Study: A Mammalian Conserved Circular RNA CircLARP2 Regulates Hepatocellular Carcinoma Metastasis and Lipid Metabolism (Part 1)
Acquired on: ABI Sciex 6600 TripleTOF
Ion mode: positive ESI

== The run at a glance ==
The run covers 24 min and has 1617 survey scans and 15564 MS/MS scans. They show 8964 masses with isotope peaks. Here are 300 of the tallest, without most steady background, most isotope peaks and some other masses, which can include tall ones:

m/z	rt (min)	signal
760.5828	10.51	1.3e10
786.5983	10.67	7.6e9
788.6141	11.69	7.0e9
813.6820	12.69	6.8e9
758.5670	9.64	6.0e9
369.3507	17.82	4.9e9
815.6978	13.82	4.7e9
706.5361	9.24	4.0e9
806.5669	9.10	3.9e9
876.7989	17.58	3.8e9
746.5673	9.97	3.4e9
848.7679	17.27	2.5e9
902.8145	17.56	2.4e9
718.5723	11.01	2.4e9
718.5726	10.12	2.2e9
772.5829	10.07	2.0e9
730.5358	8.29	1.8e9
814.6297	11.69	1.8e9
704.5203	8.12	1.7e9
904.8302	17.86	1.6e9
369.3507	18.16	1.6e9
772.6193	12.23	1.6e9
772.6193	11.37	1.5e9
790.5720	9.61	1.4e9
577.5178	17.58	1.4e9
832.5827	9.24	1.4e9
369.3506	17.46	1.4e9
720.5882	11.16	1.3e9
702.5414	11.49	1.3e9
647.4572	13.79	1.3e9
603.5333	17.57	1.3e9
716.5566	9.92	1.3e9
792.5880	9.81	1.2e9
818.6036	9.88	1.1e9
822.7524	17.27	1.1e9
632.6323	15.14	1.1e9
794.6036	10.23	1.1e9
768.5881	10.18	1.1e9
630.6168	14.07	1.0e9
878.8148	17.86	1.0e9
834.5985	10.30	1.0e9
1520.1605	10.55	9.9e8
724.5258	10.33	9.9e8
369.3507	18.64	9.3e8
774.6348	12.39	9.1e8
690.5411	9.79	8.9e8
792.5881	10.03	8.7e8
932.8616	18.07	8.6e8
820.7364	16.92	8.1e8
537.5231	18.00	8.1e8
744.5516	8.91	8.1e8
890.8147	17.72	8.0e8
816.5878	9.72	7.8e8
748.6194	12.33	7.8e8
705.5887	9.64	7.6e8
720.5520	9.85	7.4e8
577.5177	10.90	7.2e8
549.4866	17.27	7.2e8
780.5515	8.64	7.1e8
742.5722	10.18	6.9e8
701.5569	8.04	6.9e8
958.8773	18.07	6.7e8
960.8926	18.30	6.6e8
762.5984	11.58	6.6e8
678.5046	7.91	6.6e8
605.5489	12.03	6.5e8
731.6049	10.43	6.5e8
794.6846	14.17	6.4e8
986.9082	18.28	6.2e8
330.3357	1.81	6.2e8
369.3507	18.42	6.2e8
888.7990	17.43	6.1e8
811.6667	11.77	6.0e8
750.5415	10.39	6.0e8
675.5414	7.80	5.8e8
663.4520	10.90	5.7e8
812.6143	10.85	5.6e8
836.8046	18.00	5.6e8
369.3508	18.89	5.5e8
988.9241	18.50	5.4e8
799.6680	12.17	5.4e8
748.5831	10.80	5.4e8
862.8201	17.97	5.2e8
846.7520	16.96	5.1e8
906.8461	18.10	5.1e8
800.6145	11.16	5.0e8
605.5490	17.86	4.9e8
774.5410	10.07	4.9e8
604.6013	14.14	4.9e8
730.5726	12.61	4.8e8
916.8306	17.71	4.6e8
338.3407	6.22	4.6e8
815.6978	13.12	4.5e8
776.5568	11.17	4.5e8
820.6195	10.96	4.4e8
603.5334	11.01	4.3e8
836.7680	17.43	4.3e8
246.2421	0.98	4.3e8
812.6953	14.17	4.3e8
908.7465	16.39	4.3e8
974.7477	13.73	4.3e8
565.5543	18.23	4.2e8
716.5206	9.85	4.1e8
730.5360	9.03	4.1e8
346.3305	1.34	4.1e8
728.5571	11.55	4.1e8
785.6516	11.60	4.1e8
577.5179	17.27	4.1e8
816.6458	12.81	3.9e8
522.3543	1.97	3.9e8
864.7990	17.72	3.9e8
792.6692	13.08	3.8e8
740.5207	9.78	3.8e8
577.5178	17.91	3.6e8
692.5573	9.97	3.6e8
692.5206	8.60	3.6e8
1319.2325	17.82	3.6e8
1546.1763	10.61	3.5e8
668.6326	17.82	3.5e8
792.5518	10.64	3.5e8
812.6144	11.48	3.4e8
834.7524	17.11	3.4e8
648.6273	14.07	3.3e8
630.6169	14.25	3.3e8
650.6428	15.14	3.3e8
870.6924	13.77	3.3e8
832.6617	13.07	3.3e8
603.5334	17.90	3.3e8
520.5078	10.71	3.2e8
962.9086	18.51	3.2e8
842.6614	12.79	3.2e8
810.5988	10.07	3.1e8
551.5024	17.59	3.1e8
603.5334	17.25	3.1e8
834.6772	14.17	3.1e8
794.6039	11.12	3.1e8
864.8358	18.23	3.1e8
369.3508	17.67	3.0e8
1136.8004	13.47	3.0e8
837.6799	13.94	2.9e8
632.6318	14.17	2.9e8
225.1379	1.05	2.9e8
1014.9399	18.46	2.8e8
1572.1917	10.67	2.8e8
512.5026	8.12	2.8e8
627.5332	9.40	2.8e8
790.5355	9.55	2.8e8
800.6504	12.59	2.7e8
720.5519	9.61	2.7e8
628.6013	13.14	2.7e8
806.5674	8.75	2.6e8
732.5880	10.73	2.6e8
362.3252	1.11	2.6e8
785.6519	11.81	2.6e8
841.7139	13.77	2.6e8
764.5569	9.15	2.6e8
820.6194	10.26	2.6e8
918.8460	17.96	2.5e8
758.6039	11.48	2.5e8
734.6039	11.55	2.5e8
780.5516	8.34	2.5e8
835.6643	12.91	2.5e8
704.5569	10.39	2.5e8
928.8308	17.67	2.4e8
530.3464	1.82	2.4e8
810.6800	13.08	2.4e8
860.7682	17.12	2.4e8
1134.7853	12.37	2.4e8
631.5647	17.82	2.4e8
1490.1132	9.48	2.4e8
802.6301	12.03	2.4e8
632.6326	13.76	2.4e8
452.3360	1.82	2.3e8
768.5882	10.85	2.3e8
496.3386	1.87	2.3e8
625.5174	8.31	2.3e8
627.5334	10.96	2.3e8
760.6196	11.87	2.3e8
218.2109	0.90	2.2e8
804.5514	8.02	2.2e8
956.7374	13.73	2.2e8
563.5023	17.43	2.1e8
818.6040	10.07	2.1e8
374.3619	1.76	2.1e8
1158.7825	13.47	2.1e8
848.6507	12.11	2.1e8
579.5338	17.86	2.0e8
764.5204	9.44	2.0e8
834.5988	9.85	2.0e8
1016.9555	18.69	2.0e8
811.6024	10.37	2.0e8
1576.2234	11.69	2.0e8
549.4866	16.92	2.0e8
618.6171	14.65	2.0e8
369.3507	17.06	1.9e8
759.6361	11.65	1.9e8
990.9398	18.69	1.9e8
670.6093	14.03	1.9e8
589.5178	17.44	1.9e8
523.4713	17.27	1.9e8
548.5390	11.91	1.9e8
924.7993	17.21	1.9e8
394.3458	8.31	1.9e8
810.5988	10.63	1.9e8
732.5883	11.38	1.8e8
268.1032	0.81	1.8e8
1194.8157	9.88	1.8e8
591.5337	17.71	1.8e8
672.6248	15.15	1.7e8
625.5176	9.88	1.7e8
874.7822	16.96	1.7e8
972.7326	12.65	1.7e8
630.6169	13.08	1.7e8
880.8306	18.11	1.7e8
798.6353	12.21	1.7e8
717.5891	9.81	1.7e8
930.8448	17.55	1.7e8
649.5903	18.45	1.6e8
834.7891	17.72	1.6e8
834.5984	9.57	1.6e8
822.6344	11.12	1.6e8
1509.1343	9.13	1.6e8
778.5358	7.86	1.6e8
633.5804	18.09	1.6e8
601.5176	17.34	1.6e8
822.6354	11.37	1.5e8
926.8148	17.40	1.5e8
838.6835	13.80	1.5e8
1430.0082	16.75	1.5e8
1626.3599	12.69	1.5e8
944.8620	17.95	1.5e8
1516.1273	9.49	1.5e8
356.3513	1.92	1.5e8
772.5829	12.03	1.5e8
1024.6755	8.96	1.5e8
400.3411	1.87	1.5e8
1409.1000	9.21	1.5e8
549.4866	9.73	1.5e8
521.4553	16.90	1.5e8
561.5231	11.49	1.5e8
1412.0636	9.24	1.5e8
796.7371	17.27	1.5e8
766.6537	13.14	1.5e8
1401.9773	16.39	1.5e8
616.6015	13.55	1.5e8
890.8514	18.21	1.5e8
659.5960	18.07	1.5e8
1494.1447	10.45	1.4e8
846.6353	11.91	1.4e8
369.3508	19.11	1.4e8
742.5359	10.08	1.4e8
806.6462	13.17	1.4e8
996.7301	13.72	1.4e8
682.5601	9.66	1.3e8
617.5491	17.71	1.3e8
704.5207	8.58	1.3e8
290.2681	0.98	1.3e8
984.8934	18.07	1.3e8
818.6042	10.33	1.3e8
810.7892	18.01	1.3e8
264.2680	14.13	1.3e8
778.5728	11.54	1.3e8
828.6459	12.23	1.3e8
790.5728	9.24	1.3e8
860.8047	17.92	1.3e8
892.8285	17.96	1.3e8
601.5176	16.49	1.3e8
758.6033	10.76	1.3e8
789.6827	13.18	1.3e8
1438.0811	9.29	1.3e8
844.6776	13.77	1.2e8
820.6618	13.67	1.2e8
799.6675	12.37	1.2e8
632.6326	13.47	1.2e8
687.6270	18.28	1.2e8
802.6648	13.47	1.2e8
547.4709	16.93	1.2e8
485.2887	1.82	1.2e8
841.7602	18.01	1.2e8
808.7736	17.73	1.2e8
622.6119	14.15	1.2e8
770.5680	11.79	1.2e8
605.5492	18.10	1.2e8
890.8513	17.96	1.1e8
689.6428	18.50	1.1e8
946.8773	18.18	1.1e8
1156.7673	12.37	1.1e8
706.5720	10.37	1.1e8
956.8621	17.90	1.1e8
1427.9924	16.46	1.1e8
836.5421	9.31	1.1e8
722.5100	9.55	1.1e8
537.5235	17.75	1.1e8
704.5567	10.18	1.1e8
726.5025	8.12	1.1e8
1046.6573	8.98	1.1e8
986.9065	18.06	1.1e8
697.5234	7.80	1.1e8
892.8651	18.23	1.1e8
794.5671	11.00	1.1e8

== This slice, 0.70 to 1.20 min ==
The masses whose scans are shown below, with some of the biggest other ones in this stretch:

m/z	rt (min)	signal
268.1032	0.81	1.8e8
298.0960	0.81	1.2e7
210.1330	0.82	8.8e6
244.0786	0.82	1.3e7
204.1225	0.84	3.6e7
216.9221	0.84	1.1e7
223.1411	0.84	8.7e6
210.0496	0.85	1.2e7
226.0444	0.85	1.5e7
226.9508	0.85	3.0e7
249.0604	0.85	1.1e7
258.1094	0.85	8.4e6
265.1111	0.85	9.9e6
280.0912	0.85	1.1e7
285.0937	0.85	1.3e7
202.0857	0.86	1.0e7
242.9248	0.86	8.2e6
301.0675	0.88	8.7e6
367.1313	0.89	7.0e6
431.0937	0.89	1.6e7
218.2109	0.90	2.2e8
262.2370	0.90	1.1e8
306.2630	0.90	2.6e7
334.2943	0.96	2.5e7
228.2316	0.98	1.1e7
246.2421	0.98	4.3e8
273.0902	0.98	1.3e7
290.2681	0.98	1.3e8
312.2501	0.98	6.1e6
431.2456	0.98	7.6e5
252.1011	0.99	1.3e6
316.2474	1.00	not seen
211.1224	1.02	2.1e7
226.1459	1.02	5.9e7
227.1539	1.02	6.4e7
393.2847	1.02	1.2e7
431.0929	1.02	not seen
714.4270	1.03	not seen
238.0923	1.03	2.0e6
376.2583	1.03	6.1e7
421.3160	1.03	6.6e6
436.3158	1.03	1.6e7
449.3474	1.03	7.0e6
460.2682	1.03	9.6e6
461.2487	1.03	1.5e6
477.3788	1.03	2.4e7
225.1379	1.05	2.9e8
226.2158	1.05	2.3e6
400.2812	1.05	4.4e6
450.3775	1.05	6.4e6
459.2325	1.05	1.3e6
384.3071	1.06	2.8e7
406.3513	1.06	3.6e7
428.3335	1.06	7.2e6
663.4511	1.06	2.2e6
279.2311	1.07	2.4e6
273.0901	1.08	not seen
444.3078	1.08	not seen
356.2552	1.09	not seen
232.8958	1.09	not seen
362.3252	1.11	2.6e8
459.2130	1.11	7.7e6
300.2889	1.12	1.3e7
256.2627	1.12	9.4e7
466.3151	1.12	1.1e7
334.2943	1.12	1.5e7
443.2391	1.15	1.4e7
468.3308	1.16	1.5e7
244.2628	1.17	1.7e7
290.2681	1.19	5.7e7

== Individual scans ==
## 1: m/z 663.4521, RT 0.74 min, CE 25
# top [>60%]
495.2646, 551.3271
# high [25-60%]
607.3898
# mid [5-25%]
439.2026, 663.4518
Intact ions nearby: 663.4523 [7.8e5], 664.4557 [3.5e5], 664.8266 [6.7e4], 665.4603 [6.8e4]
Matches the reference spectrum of Tris(2,4-di-tert-butylphenyl)phosphate. Formula C42H63O4P, ion [M+H]+, structure CC(C)(C)c1ccc(OP(=O)(Oc2ccc(C(C)(C)C)cc2C(C)(C)C)Oc2ccc(C(C)(C)C)cc2C(C)(C)C)c(C(C)(C)C)c1. Compound class: Organic phosphoric acids and derivatives.
Peaks: 439.2026: C26H32O4P+; 551.3271: C34H48O4P+ loss of C8H16; 607.3898: C38H56O4P+ loss of C4H8; 663.4518: C42H64O4P+ (precursor)

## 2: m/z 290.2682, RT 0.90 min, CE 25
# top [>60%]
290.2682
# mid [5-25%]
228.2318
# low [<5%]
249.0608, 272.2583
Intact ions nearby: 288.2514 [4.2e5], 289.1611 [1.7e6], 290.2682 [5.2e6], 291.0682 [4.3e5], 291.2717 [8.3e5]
Ion formula C16H36NO3+; adduct and structure open.
Peaks: 228.2318: C14H30NO+ loss of C2H6O2; 272.2583: C16H34NO2+ loss of H2O; 290.2682: C16H36NO3+ (precursor)

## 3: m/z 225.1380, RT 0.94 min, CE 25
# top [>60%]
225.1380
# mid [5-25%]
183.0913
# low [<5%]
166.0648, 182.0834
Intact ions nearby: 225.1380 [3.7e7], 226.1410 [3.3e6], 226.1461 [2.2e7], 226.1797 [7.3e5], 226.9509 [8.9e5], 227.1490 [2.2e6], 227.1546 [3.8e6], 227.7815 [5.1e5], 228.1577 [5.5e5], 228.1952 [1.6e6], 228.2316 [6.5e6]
Ion C15H17N2+, likely [M+H]+ of C15H16N2; structure open.
Peaks: 166.0648: C12H8N+ loss of C3H9N; 183.0913: C12H11N2+ loss of C3H6; 225.1380: C15H17N2+ (precursor)

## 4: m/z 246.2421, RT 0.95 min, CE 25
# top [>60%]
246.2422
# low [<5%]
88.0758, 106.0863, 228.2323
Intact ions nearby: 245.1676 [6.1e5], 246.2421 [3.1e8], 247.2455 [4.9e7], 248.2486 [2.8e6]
Ion formula C14H32NO2+; adduct and structure open. Class: Fatty Acyls.
Peaks: 228.2323: C14H30NO+ loss of H2O; 246.2422: C14H32NO2+ (precursor)

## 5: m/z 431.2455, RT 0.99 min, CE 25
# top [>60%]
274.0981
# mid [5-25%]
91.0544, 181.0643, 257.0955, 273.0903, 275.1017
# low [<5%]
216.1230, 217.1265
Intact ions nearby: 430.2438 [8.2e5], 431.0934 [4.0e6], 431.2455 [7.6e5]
Ion formula C21H36NO8+; adduct and structure open. The selected precursor is its M+1 isotope peak. The spectrum may be mixed.

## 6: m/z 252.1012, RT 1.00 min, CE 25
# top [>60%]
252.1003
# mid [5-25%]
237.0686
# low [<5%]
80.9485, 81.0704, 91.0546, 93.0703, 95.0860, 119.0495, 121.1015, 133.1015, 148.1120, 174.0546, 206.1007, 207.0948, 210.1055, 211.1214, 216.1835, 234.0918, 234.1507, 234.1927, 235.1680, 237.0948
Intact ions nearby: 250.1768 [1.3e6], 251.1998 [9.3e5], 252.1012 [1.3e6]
Losses from the precursor: H2O to 234.0918, C6H6 to 174.0546. Small ions: 148.1120 C10H14N+, 133.1015 C10H13+, 121.1015 C9H13+, 95.0860 C7H11+, 93.0703 C7H9+, 91.0546 C7H7+, 81.0704 C6H9+. No confident formula. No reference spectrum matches.

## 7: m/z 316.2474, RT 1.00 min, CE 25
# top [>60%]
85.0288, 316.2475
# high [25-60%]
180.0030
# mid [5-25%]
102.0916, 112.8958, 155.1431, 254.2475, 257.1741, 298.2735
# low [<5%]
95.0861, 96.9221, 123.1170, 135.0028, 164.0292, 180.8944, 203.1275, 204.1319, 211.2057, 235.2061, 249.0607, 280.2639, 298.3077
Ion formula C17H34NO4+; adduct and structure open.
Peaks: 85.0288: C4H5O2+; 102.0916: C5H12NO+; 123.1170: C9H15+ loss of C8H19NO4; 155.1431: C10H19O+ loss of C7H15NO3; 254.2475: C16H32NO+ loss of CH2O3; 257.1741: C14H25O4+ loss of C3H9N; 316.2475: C17H34NO4+ (precursor)

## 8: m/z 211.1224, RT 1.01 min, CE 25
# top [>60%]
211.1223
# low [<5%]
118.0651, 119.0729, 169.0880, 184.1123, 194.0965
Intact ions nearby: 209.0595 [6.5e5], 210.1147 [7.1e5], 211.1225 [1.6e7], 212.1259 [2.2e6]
Ion C14H15N2+, likely [M+H]+ of C14H14N2; structure open.
Peaks: 118.0651: C8H8N+ loss of C6H7N; 119.0729: C8H9N+•; 169.0880: C12H11N+•; 184.1123: C13H14N+ loss of HCN; 194.0965: C14H12N+ loss of NH3; 211.1223: C14H15N2+ (precursor)
Chance of each structure for C14H14N2 [M+H]+: 4-[(E)-2-(4-aminophenyl)ethenyl]aniline, Nc1ccc(C=Cc2ccc(N)cc2)cc1: 0.25; other: 0.75

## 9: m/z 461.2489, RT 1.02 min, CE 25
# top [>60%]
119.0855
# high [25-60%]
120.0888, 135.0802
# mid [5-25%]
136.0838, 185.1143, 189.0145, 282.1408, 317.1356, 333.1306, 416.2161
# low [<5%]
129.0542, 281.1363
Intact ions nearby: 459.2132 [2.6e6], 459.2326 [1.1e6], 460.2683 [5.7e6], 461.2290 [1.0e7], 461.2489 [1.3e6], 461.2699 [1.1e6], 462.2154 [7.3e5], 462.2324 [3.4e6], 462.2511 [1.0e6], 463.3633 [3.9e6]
Small ions: 135.0802 C9H11O+, 119.0855 C9H11+. No confident formula. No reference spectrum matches. The spectrum may be mixed.

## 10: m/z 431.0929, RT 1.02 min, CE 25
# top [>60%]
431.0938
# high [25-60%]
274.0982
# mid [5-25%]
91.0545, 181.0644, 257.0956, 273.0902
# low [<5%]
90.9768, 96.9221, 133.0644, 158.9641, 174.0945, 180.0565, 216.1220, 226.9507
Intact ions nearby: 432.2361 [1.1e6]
Small ions: 133.0644 C9H9O+, 91.0545 C7H7+. No confident formula. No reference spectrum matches.

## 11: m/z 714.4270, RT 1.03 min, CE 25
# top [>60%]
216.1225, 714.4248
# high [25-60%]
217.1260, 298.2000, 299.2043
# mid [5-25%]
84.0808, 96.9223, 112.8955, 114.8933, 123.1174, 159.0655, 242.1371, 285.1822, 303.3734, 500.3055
Small ions: 159.0655 C7H11O4+, 123.1174 C9H15+, 84.0808 C5H10N+. No confident formula. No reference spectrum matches.

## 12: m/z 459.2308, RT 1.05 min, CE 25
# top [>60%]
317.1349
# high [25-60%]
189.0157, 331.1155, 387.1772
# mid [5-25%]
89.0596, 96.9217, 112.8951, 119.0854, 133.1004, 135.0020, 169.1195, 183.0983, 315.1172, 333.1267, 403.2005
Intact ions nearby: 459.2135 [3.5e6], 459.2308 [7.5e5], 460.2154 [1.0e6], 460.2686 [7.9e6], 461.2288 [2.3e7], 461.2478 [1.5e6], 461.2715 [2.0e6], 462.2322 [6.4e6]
Small ions: 119.0854 C9H11+, 89.0596 C4H9O2+. No confident formula. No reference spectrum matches. The spectrum may be mixed.

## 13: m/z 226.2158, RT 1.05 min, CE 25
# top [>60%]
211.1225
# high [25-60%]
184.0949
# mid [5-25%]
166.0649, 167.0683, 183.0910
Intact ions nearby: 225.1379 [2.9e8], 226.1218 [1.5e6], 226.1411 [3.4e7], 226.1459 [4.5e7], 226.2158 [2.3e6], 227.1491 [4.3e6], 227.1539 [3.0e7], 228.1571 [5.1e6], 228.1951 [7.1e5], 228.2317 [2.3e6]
Ion formula C14H28NO+; adduct and structure open. This ion alone may not settle the call. The spectrum may be mixed.

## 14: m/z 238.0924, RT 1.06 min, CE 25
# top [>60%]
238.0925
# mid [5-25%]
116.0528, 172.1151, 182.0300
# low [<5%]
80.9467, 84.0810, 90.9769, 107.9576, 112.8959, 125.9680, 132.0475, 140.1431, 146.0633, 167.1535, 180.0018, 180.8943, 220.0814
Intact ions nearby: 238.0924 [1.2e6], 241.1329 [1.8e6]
Losses from the precursor: C4H8 to 182.0300. Tentative formulas, best first: C9H20NO2S2+ 0.85. The first would be C9H19NO2S2 as [M+H]+. If C9H20NO2S2+: peaks explained: 182.0300 C5H12NO2S2+, 172.1151 C9H18NS+, 146.0633 C6H12NOS+, 132.0475 C5H10NOS+, 125.9680 CH4NO2S2+, 116.0528 C5H10NS+, 107.9576 CH2NOS2+, 80.9467 HOS2+. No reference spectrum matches.

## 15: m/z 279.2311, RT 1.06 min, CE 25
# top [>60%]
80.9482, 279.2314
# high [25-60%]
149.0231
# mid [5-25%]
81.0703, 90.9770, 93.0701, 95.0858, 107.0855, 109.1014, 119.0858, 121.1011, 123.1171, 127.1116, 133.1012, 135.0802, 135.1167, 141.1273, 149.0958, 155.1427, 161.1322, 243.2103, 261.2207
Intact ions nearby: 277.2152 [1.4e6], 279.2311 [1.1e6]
Ion formula C18H31O2+; adduct and structure open.

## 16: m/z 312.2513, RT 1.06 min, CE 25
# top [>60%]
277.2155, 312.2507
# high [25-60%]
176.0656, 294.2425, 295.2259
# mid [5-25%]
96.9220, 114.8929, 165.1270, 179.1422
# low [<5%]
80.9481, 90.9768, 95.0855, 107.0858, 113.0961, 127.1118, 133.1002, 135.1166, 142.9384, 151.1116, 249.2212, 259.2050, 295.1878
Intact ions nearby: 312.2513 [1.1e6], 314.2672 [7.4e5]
Losses from the precursor: NH3 to 295.2259, H2O to 294.2425, H2O + NH3 to 277.2155. Small ions: 165.1270 C11H17O+. No confident formula. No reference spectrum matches.

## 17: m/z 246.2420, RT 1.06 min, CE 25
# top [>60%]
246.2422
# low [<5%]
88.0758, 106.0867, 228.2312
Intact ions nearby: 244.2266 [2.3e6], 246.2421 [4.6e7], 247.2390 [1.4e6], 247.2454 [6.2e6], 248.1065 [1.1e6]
Ion formula C14H32NO2+; adduct and structure open.

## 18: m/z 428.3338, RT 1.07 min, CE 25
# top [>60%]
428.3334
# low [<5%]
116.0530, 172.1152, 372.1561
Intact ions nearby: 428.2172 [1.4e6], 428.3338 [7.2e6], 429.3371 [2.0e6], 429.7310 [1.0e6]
Ion formula C22H47NNaO5+; adduct and structure open. This ion alone may not settle the call.

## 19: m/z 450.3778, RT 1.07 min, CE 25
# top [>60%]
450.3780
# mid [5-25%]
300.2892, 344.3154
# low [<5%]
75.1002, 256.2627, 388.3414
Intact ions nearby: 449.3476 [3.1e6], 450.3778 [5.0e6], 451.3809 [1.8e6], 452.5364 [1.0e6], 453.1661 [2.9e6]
Ion formula probably C24H52NO6+. The call may need more than this one scan.
Peaks: 300.2892: C18H38NO2+ loss of C6H14O4; 344.3154: C20H42NO3+ loss of C4H10O3; 388.3414: C22H46NO4+ loss of C2H6O2; 450.3780: C24H52NO6+ (precursor)
Chance of each structure for C24H51NO6 [M+H]+: CCCCCCCCCCCCN(CCOCCOCCO)CCOCCOCCO: 0.22; other: 0.78

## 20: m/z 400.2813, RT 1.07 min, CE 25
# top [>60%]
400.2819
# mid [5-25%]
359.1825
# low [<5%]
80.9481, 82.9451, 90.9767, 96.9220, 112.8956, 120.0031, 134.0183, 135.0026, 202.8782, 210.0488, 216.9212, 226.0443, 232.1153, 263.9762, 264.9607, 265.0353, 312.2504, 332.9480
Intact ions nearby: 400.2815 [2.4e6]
Ion formula C20H43KNO4+; adduct and structure open. This ion alone may not settle the call.

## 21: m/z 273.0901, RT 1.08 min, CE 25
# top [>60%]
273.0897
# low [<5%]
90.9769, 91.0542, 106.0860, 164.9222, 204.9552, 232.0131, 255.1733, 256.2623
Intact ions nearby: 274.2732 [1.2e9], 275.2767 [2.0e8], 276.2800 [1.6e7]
Small ions: 106.0860 C4H12NO2+, 91.0542 C7H7+. No confident formula. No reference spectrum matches.

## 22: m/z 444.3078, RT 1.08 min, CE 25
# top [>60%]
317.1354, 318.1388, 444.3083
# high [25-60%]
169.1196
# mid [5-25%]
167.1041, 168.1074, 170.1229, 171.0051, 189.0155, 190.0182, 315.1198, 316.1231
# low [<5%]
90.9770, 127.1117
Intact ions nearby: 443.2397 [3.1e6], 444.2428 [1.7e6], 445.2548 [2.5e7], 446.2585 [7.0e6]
Ion formula probably C22H47KNO5+. This ion alone may not settle the call.

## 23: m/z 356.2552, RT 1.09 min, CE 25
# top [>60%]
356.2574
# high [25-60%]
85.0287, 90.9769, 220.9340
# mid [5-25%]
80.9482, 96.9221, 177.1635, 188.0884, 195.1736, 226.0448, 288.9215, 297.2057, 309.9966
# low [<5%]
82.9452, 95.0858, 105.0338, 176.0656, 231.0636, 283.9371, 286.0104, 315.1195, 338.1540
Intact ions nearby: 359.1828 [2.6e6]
Small ions: 95.0858 C7H11+, 85.0287 C4H5O2+. No confident formula. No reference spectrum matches.

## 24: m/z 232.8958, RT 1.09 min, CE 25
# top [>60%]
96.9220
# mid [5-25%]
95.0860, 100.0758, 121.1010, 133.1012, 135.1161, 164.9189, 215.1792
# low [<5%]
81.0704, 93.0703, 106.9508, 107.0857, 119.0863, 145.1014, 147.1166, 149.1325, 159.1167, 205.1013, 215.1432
No confident formula. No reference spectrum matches.

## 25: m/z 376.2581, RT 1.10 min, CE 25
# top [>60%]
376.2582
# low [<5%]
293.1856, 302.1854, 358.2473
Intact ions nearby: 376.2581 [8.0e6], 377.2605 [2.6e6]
Ion formula probably C21H34N3O3+.

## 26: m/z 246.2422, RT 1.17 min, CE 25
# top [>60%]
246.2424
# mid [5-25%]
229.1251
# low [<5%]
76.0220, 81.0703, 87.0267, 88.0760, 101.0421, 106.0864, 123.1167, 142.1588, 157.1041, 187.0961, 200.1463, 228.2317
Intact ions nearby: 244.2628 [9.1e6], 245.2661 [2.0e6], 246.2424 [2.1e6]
Ion formula C14H32NO2+; adduct and structure open. This scan alone may not settle the call.

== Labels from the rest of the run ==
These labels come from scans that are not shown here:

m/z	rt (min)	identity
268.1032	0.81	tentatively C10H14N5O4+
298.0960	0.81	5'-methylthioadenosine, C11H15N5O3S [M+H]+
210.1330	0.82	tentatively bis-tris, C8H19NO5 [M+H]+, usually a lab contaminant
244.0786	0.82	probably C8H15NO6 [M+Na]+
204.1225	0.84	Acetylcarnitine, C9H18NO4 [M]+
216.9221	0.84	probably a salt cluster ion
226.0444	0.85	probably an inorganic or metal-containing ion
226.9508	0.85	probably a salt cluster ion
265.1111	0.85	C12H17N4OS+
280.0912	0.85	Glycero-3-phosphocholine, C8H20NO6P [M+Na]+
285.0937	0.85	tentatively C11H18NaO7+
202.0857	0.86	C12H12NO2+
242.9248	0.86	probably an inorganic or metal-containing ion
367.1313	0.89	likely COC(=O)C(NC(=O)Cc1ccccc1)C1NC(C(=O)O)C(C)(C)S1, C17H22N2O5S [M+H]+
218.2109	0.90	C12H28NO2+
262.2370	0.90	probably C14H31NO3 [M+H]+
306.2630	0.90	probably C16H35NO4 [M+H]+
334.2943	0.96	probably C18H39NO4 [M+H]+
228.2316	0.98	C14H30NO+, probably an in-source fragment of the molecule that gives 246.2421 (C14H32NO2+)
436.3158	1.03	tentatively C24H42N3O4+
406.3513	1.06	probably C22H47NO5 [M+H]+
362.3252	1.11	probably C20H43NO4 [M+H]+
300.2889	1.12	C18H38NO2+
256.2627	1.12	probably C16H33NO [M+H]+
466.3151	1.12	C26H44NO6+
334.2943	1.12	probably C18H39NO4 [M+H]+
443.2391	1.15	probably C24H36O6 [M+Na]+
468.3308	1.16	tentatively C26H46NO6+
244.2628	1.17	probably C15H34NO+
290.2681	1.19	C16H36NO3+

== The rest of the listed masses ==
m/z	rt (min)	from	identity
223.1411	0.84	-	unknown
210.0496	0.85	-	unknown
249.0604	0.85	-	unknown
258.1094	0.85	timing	probably [M+H]+ of the molecule that gives 280.0912 (Glycero-3-phosphocholine)
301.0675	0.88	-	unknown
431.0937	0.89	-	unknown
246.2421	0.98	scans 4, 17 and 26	C14H32NO2+
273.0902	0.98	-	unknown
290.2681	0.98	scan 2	C16H36NO3+
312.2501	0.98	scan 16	unknown
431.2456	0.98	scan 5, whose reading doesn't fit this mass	unknown
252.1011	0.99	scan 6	unknown
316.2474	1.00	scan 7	C17H34NO4+ (not in the survey scan, so doubtful)
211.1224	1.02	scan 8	probably C14H14N2 [M+H]+
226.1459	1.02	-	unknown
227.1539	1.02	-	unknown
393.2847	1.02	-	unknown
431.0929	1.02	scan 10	unknown
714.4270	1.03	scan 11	unknown
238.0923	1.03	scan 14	unknown
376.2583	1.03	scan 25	tentatively C21H34N3O3+
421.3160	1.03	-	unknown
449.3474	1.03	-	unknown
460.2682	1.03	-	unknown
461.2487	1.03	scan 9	unknown
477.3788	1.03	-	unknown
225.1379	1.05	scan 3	probably C15H16N2 [M+H]+
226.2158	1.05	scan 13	probably C14H28NO+ (the spectrum may be mixed)
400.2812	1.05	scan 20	probably C20H43KNO4+
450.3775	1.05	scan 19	tentatively C24H52NO6+
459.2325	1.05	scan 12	unknown
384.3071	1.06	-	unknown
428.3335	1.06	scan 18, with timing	probably [M+Na]+ of the molecule that gives 406.3513 (C22H47NO5)
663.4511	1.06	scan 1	putatively Tris(2,4-di-tert-butylphenyl)phosphate, C42H63O4P [M+H]+, usually a lab contaminant
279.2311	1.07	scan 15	probably C18H31O2+
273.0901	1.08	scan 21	unknown
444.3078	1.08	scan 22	tentatively C22H47KNO5+ (not in the survey scan, so doubtful)
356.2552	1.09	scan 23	unknown
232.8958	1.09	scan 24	unknown
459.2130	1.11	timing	probably [M+K]+ of the molecule that gives 443.2391 (C24H36O6)

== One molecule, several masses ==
- At 0.85 min, 2 masses probably come from one molecule, Glycero-3-phosphocholine (C8H20NO6P): 280.0912 [M+Na]+ and 258.1094 [M+H]+.
- At 1.06 min, 2 masses probably come from one molecule, C22H47NO5: 406.3513 [M+H]+ and 428.3335 [M+Na]+.
- At 1.15 min, 2 masses probably come from one molecule, C24H36O6: 443.2391 [M+Na]+ and 459.2130 [M+K]+.